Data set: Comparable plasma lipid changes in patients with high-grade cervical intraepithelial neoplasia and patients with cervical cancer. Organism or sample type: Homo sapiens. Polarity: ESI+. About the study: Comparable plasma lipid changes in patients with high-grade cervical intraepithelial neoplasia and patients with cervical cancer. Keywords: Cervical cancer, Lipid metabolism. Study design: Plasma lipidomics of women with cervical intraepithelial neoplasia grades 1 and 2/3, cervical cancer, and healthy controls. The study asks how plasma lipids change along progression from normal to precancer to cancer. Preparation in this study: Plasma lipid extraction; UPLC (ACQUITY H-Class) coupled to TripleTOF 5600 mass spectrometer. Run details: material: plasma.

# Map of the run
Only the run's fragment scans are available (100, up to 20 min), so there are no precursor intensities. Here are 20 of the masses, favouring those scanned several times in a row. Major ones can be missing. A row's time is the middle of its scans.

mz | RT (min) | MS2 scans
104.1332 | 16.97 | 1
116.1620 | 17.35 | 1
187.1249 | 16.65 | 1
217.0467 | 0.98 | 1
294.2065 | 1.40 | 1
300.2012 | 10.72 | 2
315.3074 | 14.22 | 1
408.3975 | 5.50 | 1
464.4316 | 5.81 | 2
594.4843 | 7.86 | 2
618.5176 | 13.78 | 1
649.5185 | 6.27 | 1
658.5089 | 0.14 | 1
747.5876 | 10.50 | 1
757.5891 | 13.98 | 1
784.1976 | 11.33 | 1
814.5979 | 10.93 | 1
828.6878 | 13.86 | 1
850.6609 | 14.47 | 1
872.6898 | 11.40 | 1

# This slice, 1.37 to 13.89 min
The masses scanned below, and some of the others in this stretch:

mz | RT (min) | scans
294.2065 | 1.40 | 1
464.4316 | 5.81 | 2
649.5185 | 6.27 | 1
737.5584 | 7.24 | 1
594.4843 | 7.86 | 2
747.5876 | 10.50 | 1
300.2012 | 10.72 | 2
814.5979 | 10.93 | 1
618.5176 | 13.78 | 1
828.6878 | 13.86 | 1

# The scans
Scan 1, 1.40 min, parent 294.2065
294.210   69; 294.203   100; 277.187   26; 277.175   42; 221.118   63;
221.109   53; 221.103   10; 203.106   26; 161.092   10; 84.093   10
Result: Best ion formula, uncertain: C17H28NO3+.

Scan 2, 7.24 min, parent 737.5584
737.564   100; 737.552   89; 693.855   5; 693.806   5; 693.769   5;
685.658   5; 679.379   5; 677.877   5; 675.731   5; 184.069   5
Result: Best ion formula, uncertain: C42H78N2O6P+.

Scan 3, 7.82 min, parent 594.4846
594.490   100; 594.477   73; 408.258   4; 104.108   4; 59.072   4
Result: Tentatively the lipid LPC O-24:0 (C32H68NO6P, [M+H]+).
Peaks: m/z 104.108 C5H14NO+ | m/z 594.490 C32H69NO6P+ (precursor)

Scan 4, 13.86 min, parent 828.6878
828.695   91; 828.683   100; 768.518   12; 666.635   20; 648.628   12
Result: Best ion formula, uncertain: C48H94NO9+.
Peaks: m/z 648.628 C42H82NO3+ (C6H12O6 lost) | m/z 666.635 C42H84NO4+ (C6H10O5 lost) | m/z 828.683 C48H94NO9+ (precursor) | m/z 828.695 C48H94NO9+ (precursor)

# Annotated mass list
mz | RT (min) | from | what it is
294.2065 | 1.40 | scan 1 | tentatively C17H28NO3+
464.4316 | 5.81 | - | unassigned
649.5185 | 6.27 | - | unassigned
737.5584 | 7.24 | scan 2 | tentatively C42H78N2O6P+
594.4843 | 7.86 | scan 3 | tentatively LPC O-24:0, C32H68NO6P [M+H]+
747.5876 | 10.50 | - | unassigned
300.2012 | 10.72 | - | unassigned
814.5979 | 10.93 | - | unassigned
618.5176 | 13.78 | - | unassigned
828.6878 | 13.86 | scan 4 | tentatively C48H94NO9+